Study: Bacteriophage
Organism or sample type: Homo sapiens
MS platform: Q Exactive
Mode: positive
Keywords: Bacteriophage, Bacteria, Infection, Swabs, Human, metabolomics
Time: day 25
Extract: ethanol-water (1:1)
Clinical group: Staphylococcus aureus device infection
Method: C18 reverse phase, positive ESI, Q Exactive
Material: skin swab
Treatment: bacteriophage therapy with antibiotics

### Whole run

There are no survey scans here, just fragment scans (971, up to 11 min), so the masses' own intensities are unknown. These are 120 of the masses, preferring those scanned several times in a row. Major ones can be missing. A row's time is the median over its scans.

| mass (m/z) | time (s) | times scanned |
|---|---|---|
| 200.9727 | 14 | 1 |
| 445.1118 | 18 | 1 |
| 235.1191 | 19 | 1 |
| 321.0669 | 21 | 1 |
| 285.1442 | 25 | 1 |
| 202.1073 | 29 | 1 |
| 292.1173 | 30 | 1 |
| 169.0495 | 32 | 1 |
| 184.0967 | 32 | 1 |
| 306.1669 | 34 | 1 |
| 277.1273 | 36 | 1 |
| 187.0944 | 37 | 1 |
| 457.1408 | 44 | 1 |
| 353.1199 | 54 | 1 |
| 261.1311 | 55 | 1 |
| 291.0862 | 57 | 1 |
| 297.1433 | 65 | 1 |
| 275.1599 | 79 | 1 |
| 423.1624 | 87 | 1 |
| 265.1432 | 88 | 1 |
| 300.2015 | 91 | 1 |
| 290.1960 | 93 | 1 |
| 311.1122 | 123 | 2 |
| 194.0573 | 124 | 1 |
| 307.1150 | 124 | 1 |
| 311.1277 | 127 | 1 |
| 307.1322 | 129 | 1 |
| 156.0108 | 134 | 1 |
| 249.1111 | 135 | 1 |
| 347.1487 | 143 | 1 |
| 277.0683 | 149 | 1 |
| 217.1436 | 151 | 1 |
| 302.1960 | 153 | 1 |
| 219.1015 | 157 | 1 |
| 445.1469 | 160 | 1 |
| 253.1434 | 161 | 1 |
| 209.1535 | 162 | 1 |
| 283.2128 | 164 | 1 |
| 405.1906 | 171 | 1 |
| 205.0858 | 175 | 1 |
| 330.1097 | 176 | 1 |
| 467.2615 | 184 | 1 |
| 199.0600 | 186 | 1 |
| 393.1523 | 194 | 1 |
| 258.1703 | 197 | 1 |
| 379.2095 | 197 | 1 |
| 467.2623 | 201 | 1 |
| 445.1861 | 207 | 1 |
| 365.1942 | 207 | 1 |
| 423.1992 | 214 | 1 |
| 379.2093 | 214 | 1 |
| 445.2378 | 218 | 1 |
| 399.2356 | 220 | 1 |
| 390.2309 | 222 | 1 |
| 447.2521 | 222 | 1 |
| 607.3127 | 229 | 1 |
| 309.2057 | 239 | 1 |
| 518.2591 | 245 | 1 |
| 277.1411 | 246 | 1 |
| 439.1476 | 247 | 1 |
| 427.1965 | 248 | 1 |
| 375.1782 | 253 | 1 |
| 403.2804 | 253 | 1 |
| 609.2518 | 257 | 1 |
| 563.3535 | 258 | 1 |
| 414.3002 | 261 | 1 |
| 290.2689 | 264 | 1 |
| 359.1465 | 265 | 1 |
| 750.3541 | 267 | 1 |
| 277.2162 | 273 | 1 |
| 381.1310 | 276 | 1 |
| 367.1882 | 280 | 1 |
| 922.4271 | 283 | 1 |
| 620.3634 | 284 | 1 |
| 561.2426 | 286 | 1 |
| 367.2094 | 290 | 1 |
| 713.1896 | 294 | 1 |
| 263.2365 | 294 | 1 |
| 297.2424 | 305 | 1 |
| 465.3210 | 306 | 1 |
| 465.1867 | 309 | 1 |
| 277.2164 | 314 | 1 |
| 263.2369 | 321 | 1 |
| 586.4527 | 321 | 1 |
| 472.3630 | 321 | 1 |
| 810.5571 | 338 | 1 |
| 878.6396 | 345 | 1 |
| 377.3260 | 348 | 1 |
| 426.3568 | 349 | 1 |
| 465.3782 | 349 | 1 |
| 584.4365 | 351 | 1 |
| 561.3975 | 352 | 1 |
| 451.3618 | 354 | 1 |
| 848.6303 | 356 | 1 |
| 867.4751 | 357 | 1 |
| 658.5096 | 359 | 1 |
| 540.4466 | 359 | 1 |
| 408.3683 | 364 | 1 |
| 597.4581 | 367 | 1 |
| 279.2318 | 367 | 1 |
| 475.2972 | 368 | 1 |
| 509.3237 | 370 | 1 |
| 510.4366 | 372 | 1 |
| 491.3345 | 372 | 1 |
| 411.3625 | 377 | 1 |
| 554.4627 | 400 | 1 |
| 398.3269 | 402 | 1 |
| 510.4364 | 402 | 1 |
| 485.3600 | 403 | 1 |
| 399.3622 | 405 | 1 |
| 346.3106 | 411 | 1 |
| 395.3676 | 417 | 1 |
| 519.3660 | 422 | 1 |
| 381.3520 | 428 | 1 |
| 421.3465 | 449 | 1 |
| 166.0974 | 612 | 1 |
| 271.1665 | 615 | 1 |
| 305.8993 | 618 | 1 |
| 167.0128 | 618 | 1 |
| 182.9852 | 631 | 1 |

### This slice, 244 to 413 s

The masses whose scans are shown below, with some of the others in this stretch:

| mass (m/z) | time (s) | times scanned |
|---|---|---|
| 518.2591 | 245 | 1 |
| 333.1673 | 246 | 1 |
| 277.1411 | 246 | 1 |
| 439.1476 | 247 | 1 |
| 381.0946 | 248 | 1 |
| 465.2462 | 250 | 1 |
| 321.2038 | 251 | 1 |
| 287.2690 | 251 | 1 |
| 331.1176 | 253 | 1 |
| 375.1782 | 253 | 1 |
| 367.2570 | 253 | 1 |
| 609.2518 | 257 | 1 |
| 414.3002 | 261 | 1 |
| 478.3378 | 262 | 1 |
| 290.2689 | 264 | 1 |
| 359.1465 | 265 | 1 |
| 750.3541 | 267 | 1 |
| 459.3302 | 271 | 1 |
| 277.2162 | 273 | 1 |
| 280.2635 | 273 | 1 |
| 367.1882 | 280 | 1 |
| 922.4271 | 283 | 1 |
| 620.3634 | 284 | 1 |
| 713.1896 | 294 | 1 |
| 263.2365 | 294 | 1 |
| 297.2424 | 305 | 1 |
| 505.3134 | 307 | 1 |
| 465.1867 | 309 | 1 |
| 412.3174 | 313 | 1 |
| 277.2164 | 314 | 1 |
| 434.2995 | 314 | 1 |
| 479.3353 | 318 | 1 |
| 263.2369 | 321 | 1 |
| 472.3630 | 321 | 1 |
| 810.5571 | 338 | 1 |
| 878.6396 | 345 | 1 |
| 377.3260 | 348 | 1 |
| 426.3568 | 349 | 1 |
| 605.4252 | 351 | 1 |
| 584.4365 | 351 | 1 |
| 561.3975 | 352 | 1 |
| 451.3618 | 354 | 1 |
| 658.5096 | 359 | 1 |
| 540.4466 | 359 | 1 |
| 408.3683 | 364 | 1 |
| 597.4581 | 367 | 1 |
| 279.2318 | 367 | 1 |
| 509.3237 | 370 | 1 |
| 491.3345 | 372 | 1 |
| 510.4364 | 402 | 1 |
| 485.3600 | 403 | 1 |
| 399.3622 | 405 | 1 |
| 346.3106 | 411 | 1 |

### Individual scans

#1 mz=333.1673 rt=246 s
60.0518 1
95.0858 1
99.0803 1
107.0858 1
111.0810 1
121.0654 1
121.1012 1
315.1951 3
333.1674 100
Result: Best ion formula, uncertain: C17H26NaO5+. This scan alone may not settle the call. Confidence 0.69.
Annotated peaks:
- 95.0858: C7H11+
- 99.0803: C6H11O+
- 107.0858: C8H11+
- 111.0810: C7H11O+
- 121.0654: C8H9O+
- 121.1012: C9H13+
- 333.1674: C17H26NaO5+ precursor

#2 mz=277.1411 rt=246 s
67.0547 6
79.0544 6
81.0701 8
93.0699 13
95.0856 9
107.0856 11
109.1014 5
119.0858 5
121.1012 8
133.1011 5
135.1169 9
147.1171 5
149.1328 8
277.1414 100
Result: C14H22NaO4+; most likely C14H22O4 as [M+Na]+. No structure assigned. Confidence 0.88.
Annotated peaks:
- 67.0547: C5H7+
- 79.0544: C6H7+ loss of C8H15NaO4
- 81.0701: C6H9+ loss of C8H13NaO4
- 93.0699: C7H9+ loss of C7H13NaO4
- 95.0856: C7H11+ loss of C7H11NaO4
- 107.0856: C8H11+ loss of C6H11NaO4
- 109.1014: C8H13+ loss of C6H9NaO4
- 119.0858: C9H11+ loss of C5H11NaO4
- 121.1012: C9H13+ loss of C5H9NaO4
- 133.1011: C10H13+ loss of C4H9NaO4
- 135.1169: C10H15+ loss of C4H7NaO4
- 147.1171: C11H15+ loss of C3H7NaO4
- 149.1328: C11H17+ loss of C3H5NaO4
- 277.1414: C14H22NaO4+ precursor

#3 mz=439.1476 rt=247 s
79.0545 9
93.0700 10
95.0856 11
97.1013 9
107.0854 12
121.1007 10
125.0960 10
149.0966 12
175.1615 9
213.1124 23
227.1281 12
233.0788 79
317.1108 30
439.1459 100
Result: C21H24N2NaO7+; most likely C21H24N2O7 as [M+Na]+. No structure assigned. Confidence 0.82. Likely class: Benzene and substituted derivatives.
Annotated peaks:
- 79.0545: C6H7+
- 93.0700: C7H9+
- 95.0856: C7H11+
- 97.1013: C7H13+
- 107.0854: C8H11+
- 121.1007: C9H13+
- 125.0960: C8H13O+
- 149.0966: C10H13O+
- 213.1124: C11H17O4+
- 227.1281: C12H19O4+
- 233.0788: C11H14NaO4+
- 317.1108: C14H18N2NaO5+ loss of C7H6O2
- 439.1459: C21H24N2NaO7+ precursor

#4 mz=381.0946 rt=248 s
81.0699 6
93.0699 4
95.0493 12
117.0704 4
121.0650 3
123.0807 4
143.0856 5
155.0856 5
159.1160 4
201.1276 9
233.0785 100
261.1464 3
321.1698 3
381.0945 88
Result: C19H18NaO7+; most likely C19H18O7 as [M+Na]+. No structure assigned. This scan alone may not settle the call. Confidence 0.72.
Annotated peaks:
- 81.0699: C6H9+
- 95.0493: C6H7O+
- 117.0704: C9H9+
- 143.0856: C11H11+
- 155.0856: C12H11+
- 233.0785: C11H14NaO4+ loss of C8H4O3
- 381.0945: C19H18NaO7+ precursor

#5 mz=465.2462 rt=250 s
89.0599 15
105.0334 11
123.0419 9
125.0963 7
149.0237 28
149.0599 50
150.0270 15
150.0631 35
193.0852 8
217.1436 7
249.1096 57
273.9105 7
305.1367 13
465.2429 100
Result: By mass alone: 125.0963 C8H13O+, 89.0599 C4H9O2+.

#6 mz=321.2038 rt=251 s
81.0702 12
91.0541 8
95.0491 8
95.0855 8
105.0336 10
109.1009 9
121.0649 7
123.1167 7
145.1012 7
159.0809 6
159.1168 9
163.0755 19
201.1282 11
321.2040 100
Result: By mass alone: 123.1167 C9H15+, 121.0649 C8H9O+, 109.1009 C8H13+, 95.0855 C7H11+, 95.0491 C6H7O+, 91.0541 C7H7+, 81.0702 C6H9+. Formula candidates: C17H30NaO4+ 0.22.

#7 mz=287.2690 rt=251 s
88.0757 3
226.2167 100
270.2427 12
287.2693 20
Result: C16H35N2O2+; most likely C16H34N2O2 as [M+H]+. No structure assigned. Confidence 0.99.
Annotated peaks:
- 226.2167: C14H28NO+ loss of C2H7NO
- 270.2427: C16H32NO2+ loss of NH3
- 287.2693: C16H35N2O2+ precursor
Candidates for C16H34N2O2 [M+H]+, with the chance of each:
- N-[2-(2-hydroxyethylamino)ethyl]dodecanamide, CCCCCCCCCCCC(=O)NCCNCCO, p=23%
- none of these, p=77%

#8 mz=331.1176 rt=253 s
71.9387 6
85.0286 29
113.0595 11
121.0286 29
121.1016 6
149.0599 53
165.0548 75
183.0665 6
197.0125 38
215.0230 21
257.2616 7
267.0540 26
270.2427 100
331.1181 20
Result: Best ion formula, uncertain: C18H19O6+. This scan alone may not settle the call. Confidence 0.81.
Annotated peaks:
- 85.0286: C4H5O2+
- 113.0595: C6H9O2+
- 121.0286: C7H5O2+
- 121.1016: C9H13+
- 149.0599: C9H9O2+ loss of C9H10O4
- 165.0548: C9H9O3+ loss of C9H10O3
- 331.1181: C18H19O6+ precursor
Candidates for C18H18O6 [M+H]+, with the chance of each:
- O=C(OCCOCCOC(=O)c1ccc(O)cc1)c1ccccc1 (in silico), p=6%
- O=C(OCCOCCOC(=O)c1ccccc1O)c1ccccc1 (in silico), p=6%
- none of these, p=88%

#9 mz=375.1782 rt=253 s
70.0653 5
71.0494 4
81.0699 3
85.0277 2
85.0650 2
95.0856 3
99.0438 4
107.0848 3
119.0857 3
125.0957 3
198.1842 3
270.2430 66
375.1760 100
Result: Best ion formula, uncertain: C19H28NaO6+. This scan alone may not settle the call.

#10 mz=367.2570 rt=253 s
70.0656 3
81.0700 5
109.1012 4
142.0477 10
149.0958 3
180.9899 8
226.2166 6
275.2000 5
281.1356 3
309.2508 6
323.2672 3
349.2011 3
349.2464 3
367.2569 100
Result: Best ion formula, uncertain: C18H36N2NaO4+. Confidence 0.54.
Annotated peaks:
- 70.0656: C4H8N+
- 81.0700: C6H9+
- 109.1012: C8H13+
- 142.0477: C4H9NNaO3+
- 149.0958: C10H13O+
- 226.2166: C14H28NO+ loss of C4H8NNaO3
- 275.2000: C18H27O2+
- 309.2508: C16H34N2NaO2+ loss of C2H2O2
- 323.2672: C17H36N2NaO2+ loss of CO2
- 349.2464: C18H34N2NaO3+ loss of H2O
- 367.2569: C18H36N2NaO4+ precursor

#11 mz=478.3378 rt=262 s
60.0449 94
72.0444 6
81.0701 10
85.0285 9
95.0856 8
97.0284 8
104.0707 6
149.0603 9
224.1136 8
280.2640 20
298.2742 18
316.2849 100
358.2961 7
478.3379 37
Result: Ion formula C24H48NO8+; adduct and structure open. Confidence 0.96. Likely class: Sphingolipids.
Annotated peaks:
- 60.0449: C2H6NO+
- 72.0444: C3H6NO+
- 81.0701: C6H9+
- 85.0285: C4H5O2+
- 95.0856: C7H11+
- 97.0284: C5H5O2+
- 104.0707: C4H10NO2+
- 149.0603: C9H9O2+
- 224.1136: C8H18NO6+
- 280.2640: C18H34NO+ loss of C6H14O7
- 298.2742: C18H36NO2+ loss of C6H12O6
- 316.2849: C18H38NO3+ loss of C6H10O5
- 358.2961: C20H40NO4+ loss of C4H8O4
- 478.3379: C24H48NO8+ precursor

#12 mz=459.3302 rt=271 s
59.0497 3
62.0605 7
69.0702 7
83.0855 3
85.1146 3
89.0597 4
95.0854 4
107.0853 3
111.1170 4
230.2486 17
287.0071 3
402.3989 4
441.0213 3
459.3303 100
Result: Best ion formula, uncertain: C23H48NaO7+. Another ion of the same compound would help confirm this.

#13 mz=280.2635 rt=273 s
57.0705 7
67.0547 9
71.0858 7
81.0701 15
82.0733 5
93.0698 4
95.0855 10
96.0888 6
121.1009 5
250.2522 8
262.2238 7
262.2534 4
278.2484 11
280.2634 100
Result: Ion formula C18H34NO+; adduct and structure open. Confidence 0.97.
Annotated peaks:
- 57.0705: C4H9+
- 67.0547: C5H7+
- 71.0858: C5H11+
- 81.0701: C6H9+ loss of C12H25NO
- 93.0698: C7H9+ loss of C11H25NO
- 95.0855: C7H11+ loss of C11H23NO
- 121.1009: C9H13+ loss of C9H21NO
- 250.2522: C17H32N+ loss of CH2O
- 262.2534: C18H32N+ loss of H2O
- 280.2634: C18H34NO+ precursor

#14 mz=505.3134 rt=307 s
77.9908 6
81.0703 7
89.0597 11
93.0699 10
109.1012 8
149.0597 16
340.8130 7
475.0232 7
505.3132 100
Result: Ion formula C27H46NaO7+; adduct and structure open. Another ion of the same compound would help confirm this. Confidence 0.96.
Annotated peaks:
- 81.0703: C6H9+
- 93.0699: C7H9+
- 109.1012: C8H13+
- 149.0597: C9H9O2+
- 505.3132: C27H46NaO7+ precursor

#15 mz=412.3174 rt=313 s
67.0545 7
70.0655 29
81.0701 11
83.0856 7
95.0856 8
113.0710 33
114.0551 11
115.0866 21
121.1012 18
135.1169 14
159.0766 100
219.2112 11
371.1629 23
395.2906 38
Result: Tentatively the lipid FA 16:1 amide of citrulline (C22H41N3O4, [M+H]+). Confidence 0.69.
Annotated peaks:
- 67.0545: C5H7+
- 70.0655: C4H8N+
- 81.0701: C6H9+
- 83.0856: C6H11+
- 95.0856: C7H11+
- 113.0710: C5H9N2O+
- 114.0551: C5H8NO2+
- 115.0866: C5H11N2O+
- 121.1012: C9H13+
- 135.1169: C10H15+
- 159.0766: C6H11N2O3+
- 219.2112: C16H27+ loss of C6H15N3O4
- 395.2906: C22H39N2O4+ loss of NH3

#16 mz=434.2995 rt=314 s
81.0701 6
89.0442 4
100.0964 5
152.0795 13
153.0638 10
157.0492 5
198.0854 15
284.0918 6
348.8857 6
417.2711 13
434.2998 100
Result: Elutes with scan 15, and the two masses fit one molecule, C22H41N3O4, as [M+H]+ there and [M+Na]+ here. That would make the ion C22H41N3NaO4+.
Annotated peaks:
- 81.0701: C6H9+
- 152.0795: C5H11N3NaO+
- 153.0638: C5H10N2NaO2+
- 157.0492: C7H9O4+
- 198.0854: C6H13N3NaO3+
- 417.2711: C22H38N2NaO4+ loss of NH3
- 434.2998: C22H41N3NaO4+ precursor

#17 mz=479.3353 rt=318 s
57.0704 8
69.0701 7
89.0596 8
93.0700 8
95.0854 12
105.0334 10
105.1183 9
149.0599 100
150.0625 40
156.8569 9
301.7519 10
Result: By mass alone: 95.0854 C7H11+, 93.0700 C7H9+, 89.0596 C4H9O2+, 69.0701 C5H9+, 57.0704 C4H9+.

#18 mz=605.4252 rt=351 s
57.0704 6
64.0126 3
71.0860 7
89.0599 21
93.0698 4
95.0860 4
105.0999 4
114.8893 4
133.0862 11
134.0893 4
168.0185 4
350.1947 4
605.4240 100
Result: Tentatively Polidocanol, CCCCCCCCCCCCOCCOCCOCCOCCOCCOCCOCCOCCOCCO or a related isomer (C30H62O10, [M+Na]+). Another ion of the same compound would help confirm this. Confidence 0.65.
Annotated peaks:
- 57.0704: C4H9+
- 71.0860: C5H11+
- 89.0599: C4H9O2+
- 93.0698: C7H9+
- 95.0860: C7H11+
- 133.0862: C6H13O3+
- 605.4240: C30H62NaO10+ precursor

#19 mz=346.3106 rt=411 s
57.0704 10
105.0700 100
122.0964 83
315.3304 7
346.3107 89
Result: C23H40NO+; most likely C23H39NO as [M+H]+. No structure assigned. Confidence 0.99. Likely class: Fatty Acyls.
Annotated peaks:
- 57.0704: C4H9+
- 105.0700: C8H9+
- 122.0964: C8H12N+
- 346.3107: C23H40NO+ precursor
Candidates for C23H39NO [M+H]+, with the chance of each:
- N-(2-phenylethyl)pentadecanamide, CCCCCCCCCCCCCCC(=O)NCCc1ccccc1, p=5%
- none of these, p=95%

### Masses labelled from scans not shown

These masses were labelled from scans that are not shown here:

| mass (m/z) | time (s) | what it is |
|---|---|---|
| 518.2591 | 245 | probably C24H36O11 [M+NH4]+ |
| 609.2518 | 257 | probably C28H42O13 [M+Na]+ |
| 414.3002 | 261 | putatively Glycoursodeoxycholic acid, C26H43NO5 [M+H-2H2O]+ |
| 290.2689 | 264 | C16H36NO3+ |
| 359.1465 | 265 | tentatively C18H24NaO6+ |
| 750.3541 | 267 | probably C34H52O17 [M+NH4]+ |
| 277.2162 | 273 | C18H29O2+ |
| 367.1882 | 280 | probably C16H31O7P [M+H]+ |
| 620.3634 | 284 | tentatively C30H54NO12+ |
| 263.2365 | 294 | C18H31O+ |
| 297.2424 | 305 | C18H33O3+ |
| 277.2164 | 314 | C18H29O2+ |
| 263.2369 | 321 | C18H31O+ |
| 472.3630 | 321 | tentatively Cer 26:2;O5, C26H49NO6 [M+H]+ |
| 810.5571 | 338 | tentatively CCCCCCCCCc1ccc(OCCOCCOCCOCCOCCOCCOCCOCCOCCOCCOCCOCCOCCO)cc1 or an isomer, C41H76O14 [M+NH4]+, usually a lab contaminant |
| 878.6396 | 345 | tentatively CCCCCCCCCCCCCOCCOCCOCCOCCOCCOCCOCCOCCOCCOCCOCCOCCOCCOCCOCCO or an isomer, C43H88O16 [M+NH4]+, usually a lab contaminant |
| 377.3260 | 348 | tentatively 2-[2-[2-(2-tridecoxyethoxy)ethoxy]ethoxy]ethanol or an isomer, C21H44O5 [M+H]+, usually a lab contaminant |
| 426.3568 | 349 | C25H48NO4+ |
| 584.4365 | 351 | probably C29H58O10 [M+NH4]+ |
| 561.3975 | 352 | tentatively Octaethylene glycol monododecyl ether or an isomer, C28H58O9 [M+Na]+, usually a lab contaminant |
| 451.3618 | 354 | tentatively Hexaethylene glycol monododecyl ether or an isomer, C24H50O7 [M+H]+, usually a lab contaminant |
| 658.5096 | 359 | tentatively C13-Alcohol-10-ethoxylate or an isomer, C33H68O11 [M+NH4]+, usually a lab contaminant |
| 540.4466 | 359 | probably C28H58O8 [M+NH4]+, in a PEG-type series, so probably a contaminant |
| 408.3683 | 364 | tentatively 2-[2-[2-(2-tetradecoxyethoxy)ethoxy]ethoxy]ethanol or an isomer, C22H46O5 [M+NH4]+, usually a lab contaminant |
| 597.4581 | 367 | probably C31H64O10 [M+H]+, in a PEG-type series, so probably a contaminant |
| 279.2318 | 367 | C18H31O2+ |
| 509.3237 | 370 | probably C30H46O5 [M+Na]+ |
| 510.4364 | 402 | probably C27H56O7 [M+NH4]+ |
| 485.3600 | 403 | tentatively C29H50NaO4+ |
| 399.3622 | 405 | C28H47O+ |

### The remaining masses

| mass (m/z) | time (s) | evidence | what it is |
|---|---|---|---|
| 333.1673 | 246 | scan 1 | tentatively C17H26NaO5+ |
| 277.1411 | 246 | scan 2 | probably C14H22O4 [M+Na]+ |
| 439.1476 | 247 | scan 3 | probably C21H24N2O7 [M+Na]+ |
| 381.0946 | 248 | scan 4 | probably C19H18O7 [M+Na]+ |
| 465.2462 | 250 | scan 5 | unknown |
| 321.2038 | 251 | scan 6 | unknown |
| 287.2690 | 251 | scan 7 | probably C16H34N2O2 [M+H]+ |
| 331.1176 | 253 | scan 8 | tentatively C18H19O6+ |
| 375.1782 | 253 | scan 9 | tentatively C19H28NaO6+ |
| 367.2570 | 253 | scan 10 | tentatively C18H36N2NaO4+ |
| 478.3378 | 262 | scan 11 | C24H48NO8+ |
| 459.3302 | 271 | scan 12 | tentatively C23H48NaO7+ |
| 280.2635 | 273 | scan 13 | C18H34NO+ |
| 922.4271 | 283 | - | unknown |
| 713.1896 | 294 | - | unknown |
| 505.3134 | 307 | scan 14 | probably C27H46NaO7+ |
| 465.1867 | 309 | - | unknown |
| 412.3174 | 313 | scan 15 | tentatively FA 16:1 amide of citrulline, C22H41N3O4 [M+H]+ |
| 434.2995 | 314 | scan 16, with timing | probably [M+Na]+ of the molecule that gives 412.3174 (tentatively FA 16:1 amide of citrulline) |
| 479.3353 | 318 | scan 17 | unknown |
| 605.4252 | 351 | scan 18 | tentatively Polidocanol or an isomer, C30H62O10 [M+Na]+, usually a lab contaminant |
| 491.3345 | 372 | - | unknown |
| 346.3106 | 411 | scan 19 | probably C23H39NO [M+H]+ |

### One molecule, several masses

- At 313 s, 2 masses probably come from one molecule, tentatively FA 16:1 amide of citrulline (C22H41N3O4): 412.3174 [M+H]+ and 434.2995 [M+Na]+.